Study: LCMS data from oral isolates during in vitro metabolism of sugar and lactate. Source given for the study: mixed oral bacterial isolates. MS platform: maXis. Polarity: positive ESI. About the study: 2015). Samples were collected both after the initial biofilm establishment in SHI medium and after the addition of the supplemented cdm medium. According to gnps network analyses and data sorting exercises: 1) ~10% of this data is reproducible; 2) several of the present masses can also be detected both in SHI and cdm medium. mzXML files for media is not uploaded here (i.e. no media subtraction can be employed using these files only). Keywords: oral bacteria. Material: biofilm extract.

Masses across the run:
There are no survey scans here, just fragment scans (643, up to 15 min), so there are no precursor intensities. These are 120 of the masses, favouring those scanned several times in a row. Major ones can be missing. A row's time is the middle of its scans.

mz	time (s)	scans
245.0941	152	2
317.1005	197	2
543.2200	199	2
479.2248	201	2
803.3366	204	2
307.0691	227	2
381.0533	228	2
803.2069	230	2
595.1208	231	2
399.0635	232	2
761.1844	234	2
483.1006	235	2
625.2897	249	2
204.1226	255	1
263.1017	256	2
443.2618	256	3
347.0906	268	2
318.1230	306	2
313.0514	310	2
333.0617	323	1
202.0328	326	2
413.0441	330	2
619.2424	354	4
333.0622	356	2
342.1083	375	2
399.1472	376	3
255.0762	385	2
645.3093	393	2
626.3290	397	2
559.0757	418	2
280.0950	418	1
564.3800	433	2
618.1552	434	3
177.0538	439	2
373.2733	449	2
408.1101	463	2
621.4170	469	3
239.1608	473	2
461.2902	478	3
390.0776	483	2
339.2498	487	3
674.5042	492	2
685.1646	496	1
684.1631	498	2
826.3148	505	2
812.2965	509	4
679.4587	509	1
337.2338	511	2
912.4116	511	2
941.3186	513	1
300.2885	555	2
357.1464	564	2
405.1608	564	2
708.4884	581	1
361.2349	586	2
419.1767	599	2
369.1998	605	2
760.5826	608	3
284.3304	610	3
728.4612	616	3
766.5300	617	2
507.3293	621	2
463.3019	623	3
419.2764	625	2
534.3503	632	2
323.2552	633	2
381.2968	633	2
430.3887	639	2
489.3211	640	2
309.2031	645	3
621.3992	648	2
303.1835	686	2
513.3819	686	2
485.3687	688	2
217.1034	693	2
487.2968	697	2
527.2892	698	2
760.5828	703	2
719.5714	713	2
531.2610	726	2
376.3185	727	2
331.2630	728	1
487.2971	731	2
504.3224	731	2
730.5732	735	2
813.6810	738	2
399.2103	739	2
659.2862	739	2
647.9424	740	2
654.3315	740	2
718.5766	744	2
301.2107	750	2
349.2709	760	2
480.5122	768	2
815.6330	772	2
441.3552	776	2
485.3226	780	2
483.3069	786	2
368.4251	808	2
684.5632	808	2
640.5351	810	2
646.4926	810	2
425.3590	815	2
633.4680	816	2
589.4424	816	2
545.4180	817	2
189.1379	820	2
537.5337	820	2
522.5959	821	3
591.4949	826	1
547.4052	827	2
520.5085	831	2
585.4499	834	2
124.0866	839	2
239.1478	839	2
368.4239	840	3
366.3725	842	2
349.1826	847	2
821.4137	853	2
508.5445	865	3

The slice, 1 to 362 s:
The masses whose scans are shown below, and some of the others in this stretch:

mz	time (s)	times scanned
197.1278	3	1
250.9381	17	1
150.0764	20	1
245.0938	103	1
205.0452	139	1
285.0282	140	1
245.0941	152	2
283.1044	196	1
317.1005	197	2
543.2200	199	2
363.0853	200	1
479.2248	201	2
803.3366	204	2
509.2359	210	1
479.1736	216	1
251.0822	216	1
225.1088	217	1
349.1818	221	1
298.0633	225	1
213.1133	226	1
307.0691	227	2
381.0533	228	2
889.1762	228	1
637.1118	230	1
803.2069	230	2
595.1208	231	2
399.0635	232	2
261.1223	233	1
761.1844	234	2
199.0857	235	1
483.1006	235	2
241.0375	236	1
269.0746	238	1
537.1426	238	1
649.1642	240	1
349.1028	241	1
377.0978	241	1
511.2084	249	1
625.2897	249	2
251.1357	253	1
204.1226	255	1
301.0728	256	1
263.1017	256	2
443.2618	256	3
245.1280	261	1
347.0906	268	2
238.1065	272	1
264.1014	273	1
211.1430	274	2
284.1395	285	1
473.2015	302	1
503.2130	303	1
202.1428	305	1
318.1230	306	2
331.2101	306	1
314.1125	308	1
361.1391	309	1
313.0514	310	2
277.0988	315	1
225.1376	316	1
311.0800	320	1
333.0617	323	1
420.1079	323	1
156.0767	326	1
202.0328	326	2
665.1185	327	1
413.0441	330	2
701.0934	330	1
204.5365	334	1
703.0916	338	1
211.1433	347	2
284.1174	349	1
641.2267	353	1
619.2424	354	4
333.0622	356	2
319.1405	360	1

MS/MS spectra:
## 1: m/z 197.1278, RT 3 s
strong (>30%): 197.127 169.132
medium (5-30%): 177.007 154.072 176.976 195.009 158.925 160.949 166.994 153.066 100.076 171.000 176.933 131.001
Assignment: Neutral losses: CO to 169.132.

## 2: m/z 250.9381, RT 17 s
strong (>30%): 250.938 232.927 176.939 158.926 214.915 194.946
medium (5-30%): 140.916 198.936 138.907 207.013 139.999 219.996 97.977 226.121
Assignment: Neutral losses: H2O to 232.927, 2 H2O to 214.915.

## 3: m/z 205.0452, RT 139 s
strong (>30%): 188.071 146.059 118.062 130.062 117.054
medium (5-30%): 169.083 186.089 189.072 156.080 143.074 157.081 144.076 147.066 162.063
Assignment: By mass alone: 117.054 C5H9O3+.

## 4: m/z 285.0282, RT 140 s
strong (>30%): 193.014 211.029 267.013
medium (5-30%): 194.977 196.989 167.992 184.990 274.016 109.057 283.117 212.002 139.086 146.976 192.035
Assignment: Neutral losses: C2H2O3 to 211.029.

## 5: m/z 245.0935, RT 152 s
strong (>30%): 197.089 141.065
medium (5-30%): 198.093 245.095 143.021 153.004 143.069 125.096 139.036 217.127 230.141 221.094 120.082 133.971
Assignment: Neutral losses: CH4S to 197.089. Candidate ion formulas, none certain: C13H13N2O3+ 0.28.

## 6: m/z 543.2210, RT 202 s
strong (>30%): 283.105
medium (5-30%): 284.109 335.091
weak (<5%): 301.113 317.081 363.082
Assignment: Ion formula C28H32N4NaO6+; adduct and structure open.

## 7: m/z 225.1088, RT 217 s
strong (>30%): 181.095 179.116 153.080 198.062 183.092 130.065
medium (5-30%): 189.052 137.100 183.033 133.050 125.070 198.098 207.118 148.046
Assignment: Neutral losses: HCN to 198.098.

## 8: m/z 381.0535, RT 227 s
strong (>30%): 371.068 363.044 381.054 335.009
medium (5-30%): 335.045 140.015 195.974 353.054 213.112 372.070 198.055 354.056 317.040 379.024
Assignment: Neutral losses: H2O to 363.044, CO to 353.054, CH2O2 to 335.045, C2H6O to 335.009.

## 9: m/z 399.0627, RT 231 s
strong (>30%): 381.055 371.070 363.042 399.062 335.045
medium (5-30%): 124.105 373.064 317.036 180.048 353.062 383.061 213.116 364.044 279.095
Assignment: Neutral losses: 2 H2O to 363.042, CH2O2 + H2O to 335.045.

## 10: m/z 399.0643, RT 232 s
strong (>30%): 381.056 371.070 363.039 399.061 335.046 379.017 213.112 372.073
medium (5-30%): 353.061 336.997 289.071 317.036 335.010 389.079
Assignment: Ion formula probably C21H16ClO6+.
Annotated peaks:
  289.071: C15H13O6+
  317.036: C20H10ClO2+
  335.046: C20H12ClO3+
  353.061: C20H14ClO4+
  363.039: C21H12ClO4+
  371.070: C20H16ClO5+
  381.056: C21H14ClO5+
  399.061: C21H16ClO6+ (precursor)

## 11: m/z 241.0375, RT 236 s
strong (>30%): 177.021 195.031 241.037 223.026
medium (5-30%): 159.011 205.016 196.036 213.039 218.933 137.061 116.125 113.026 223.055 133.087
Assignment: Neutral losses: H2O to 223.026, 2 H2O to 205.016, CH2O2 to 195.031, CH2O2 + H2O to 177.021.

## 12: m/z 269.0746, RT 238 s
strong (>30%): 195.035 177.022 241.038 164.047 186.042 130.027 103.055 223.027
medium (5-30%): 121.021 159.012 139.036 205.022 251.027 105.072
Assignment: No confident match or formula.

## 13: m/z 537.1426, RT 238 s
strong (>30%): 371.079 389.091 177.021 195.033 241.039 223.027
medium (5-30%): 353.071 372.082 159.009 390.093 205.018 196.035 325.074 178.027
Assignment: Candidate ion formulas, none certain: C25H29O11S+ 0.15.

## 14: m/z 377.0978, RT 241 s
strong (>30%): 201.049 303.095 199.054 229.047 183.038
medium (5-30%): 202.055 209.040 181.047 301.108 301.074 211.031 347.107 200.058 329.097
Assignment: Neutral losses: C2H2O3 to 303.095. Candidate ion formulas, none certain: C17H17N2O8+ 0.12; C18H18FN2O4S+ 0.09.

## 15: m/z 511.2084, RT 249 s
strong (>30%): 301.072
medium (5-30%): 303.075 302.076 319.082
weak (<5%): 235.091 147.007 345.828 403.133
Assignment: Candidate ion formulas, none certain: C27H31N2O8+ 0.08.

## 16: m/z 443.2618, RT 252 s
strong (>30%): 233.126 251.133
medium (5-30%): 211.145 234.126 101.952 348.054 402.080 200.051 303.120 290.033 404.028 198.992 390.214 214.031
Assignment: Ion formula probably C22H36N4NaO4+. A better scan would help confirm this.
Annotated peaks:
  251.133: C11H20N2NaO3+

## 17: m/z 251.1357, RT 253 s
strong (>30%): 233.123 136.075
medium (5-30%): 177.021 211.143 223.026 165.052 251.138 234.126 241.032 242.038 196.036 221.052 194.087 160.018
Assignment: Neutral losses: H2O to 233.123. Candidate ion formulas, none certain: C8H19N4O5+ 0.23.

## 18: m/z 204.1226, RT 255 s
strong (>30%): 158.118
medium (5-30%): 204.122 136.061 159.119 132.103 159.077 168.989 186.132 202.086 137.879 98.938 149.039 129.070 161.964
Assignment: Ion formula probably C9H18NO4+.
Annotated peaks:
  132.103: C6H14NO2+
  136.061: C4H10NO4+
  158.118: C8H16NO2+
  204.122: C9H18NO4+ (precursor)

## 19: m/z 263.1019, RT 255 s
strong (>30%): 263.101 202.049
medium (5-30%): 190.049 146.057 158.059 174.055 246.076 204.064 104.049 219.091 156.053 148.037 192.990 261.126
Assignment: Neutral losses: NH3 to 246.076. Candidate ion formulas, none certain: C13H15N2O4+ 0.75. The first would be C13H14N2O4 as [M+H]+. Under C13H15N2O4+: peaks explained: 246.076 C13H12NO4+, 204.064 C11H10NO3+, 202.049 C11H8NO3+, 190.049 C10H8NO3+, 174.055 C10H8NO2+, 158.059 C10H8NO+, 104.049 C7H6N+.

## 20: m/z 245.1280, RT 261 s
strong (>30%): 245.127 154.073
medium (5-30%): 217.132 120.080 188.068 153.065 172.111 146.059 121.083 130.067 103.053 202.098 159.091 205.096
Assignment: Ion formula C14H17N2O2+; adduct and structure open.
Possible structures for C14H16N2O2 [M+H]+ (probability):
  cyclo(L-Phe-D-Pro), O=C1NC(Cc2ccccc2)C(=O)N2CCCC12 0.24
  something else 0.76
Annotated peaks:
  103.053: C8H7+
  120.080: C8H10N+
  146.059: C9H8NO+
  153.065: C7H9N2O2+
  159.091: C10H11N2+
  172.111: C12H14N+
  205.096: C11H13N2O2+
  217.132: C13H17N2O+
  245.127: C14H17N2O2+ (precursor)

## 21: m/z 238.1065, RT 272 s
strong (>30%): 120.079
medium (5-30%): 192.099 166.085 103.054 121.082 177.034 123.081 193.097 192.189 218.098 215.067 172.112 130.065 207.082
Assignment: [M+H]+ of C12H15NO4; a weak lead is N-lactoyl-phenylalanine, CC(O)C(=O)NC(Cc1ccccc1)C(=O)O or something close to it.
Possible structures for C12H15NO4 [M+H]+ (probability):
  N-lactoyl-phenylalanine, CC(O)C(=O)NC(Cc1ccccc1)C(=O)O 0.34
  2-[(2-methoxyacetyl)amino]-3-phenylpropanoic acid, COCC(=O)NC(Cc1ccccc1)C(=O)O 0.05
  2-(ethoxycarbonylamino)-3-phenylpropanoic acid, CCOC(=O)NC(Cc1ccccc1)C(=O)O 0.05
  something else 0.56
Annotated peaks:
  103.054: C8H7+
  120.079: C8H10N+
  123.081: C8H11O+
  130.065: C9H8N+
  166.085: C9H12NO2+
  192.099: C11H14NO2+

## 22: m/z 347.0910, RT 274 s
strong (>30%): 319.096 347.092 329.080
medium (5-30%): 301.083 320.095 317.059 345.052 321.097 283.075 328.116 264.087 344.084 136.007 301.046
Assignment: Neutral losses: H2O to 329.080, CO to 319.096, CH2O2 to 301.083, CH2O2 + H2O to 283.075. Candidate ion formulas, none certain: C13H19N2O7S+ 0.25.

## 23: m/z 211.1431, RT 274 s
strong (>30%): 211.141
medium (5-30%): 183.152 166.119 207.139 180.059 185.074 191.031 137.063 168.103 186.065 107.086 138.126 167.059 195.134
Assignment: Neutral losses: CH3NO to 166.119.

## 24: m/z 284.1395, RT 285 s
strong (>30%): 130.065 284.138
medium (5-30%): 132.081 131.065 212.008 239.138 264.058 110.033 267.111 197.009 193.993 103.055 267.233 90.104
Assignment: Ion C16H18N3O2+, likely [M+H]+ of C16H17N3O2; structure open. Some main peaks are unassigned, so the spectrum may be mixed.

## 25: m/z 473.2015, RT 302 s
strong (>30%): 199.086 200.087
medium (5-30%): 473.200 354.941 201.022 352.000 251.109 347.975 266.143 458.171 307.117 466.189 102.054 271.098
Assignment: By mass alone: 102.054 C4H8NO2+.

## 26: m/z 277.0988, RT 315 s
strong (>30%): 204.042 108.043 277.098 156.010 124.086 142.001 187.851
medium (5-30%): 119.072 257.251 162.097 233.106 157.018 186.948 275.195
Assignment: Neutral losses: CO2 to 233.106.

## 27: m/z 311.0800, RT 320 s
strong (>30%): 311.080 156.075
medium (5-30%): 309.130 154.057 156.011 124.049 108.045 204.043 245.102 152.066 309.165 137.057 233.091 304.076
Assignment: [M+H]+ of C12H14N4O4S; best candidate, uncertain: Sulfadimethoxine, COc1cc(NS(=O)(=O)c2ccc(N)cc2)nc(OC)n1.
Possible structures for C12H14N4O4S [M+H]+ (probability):
  Sulfadimethoxine, COc1cc(NS(=O)(=O)c2ccc(N)cc2)nc(OC)n1 0.57
  Sulfadoxine, COc1ncnc(NS(=O)(=O)c2ccc(N)cc2)c1OC 0.14
  sulphamoprine, COc1cc(OC)nc(NS(=O)(=O)c2ccc(N)cc2)n1 0.06
  something else 0.23
Annotated peaks:
  108.045: C6H6NO+
  124.049: C5H6N3O+
  137.057: C3H9N2O4+
  152.066: C3H10N3O4+
  156.011: C6H6NO2S+
  156.075: C6H10N3O2+
  204.043: C6H10N3O3S+
  233.091: C12H13N2O3+
  245.102: C12H13N4O2+
  311.080: C12H15N4O4S+ (precursor)

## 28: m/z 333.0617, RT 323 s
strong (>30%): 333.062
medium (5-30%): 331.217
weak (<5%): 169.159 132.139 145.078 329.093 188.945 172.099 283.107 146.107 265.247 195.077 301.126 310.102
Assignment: Appears at about the same time as scan 27, and the two masses fit one molecule, C12H14N4O4S, as [M+H]+ there and [M+Na]+ here. The ion is then C12H14N4NaO4S+.

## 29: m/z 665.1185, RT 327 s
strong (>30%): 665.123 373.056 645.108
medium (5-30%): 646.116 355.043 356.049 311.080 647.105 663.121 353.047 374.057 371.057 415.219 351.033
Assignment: Neutral losses: H2O to 647.105, HF to 645.108. Candidate ion formulas, none certain: C26H32BrF2N2O11+ 0.33; C28H33BrF3O10+ 0.33; C23H28F3O19+ 0.33.

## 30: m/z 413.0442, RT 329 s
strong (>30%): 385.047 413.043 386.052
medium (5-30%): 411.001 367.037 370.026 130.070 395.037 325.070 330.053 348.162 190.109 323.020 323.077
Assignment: Neutral losses: CO to 385.047, CH2O2 to 367.037.

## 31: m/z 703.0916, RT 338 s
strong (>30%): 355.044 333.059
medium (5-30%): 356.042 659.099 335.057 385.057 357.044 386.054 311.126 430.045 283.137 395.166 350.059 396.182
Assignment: Neutral losses: CO2 to 659.099. Candidate ion formulas, none certain: C32H24NaO17+ 0.15.

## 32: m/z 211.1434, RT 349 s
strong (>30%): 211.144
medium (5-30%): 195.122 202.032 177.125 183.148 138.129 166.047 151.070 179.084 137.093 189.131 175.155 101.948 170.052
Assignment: Ion formula probably C11H19N2O2+. A better scan would help confirm this. Some main peaks are unassigned, so the spectrum may be mixed.

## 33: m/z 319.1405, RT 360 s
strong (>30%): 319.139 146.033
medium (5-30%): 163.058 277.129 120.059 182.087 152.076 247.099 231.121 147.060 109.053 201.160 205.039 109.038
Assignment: Neutral losses: C2H2O to 277.129.

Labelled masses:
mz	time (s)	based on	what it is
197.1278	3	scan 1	not assigned
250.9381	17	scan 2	not assigned
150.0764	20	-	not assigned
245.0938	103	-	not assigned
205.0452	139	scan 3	not assigned
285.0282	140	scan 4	not assigned
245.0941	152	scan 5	not assigned
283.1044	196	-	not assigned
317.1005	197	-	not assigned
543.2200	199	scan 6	C28H32N4NaO6+
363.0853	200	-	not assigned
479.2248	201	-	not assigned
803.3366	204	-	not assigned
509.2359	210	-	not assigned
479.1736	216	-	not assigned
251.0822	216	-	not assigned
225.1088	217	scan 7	not assigned
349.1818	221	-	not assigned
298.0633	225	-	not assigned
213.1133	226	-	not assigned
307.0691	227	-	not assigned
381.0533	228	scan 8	not assigned
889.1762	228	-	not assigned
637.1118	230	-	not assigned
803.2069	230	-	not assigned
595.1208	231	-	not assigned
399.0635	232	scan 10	tentatively C21H16ClO6+
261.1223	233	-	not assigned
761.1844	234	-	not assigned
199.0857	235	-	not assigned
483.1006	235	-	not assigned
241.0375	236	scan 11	not assigned
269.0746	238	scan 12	not assigned
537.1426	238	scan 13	not assigned
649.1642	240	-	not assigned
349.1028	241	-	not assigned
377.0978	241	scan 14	not assigned
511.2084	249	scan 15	not assigned
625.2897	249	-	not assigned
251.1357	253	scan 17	not assigned
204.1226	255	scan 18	tentatively C9H18NO4+
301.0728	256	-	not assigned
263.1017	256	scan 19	not assigned
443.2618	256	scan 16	tentatively C22H36N4NaO4+
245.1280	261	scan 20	C14H17N2O2+
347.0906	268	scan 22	not assigned
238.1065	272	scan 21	tentatively N-lactoyl-phenylalanine or an isomer, C12H15NO4 [M+H]+
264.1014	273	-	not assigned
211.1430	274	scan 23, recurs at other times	not assigned (perhaps background, or a peak's tail)
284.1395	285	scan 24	probably C16H17N3O2 [M+H]+ (the spectrum may be mixed)
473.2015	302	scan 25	not assigned
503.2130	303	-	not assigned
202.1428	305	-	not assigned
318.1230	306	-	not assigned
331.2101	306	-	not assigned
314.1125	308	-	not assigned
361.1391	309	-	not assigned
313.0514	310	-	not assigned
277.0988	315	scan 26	not assigned
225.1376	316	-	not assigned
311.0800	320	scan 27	tentatively Sulfadimethoxine, C12H14N4O4S [M+H]+, often an added standard
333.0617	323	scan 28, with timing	probably [M+Na]+ of the molecule that gives 311.0800 (tentatively Sulfadimethoxine), often an added standard
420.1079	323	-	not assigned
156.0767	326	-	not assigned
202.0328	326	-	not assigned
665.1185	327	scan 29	not assigned
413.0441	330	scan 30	not assigned
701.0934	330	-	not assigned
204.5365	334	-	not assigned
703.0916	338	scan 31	not assigned
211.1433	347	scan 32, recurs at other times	tentatively C11H19N2O2+ (the spectrum may be mixed) (perhaps background, or a peak's tail)
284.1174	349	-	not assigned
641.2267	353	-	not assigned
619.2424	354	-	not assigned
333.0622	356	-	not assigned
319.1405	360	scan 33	not assigned

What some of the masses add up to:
- At 320 s, 2 masses probably come from one molecule, tentatively Sulfadimethoxine (C12H14N4O4S), often an added standard: 311.0800 [M+H]+ and 333.0617 [M+Na]+.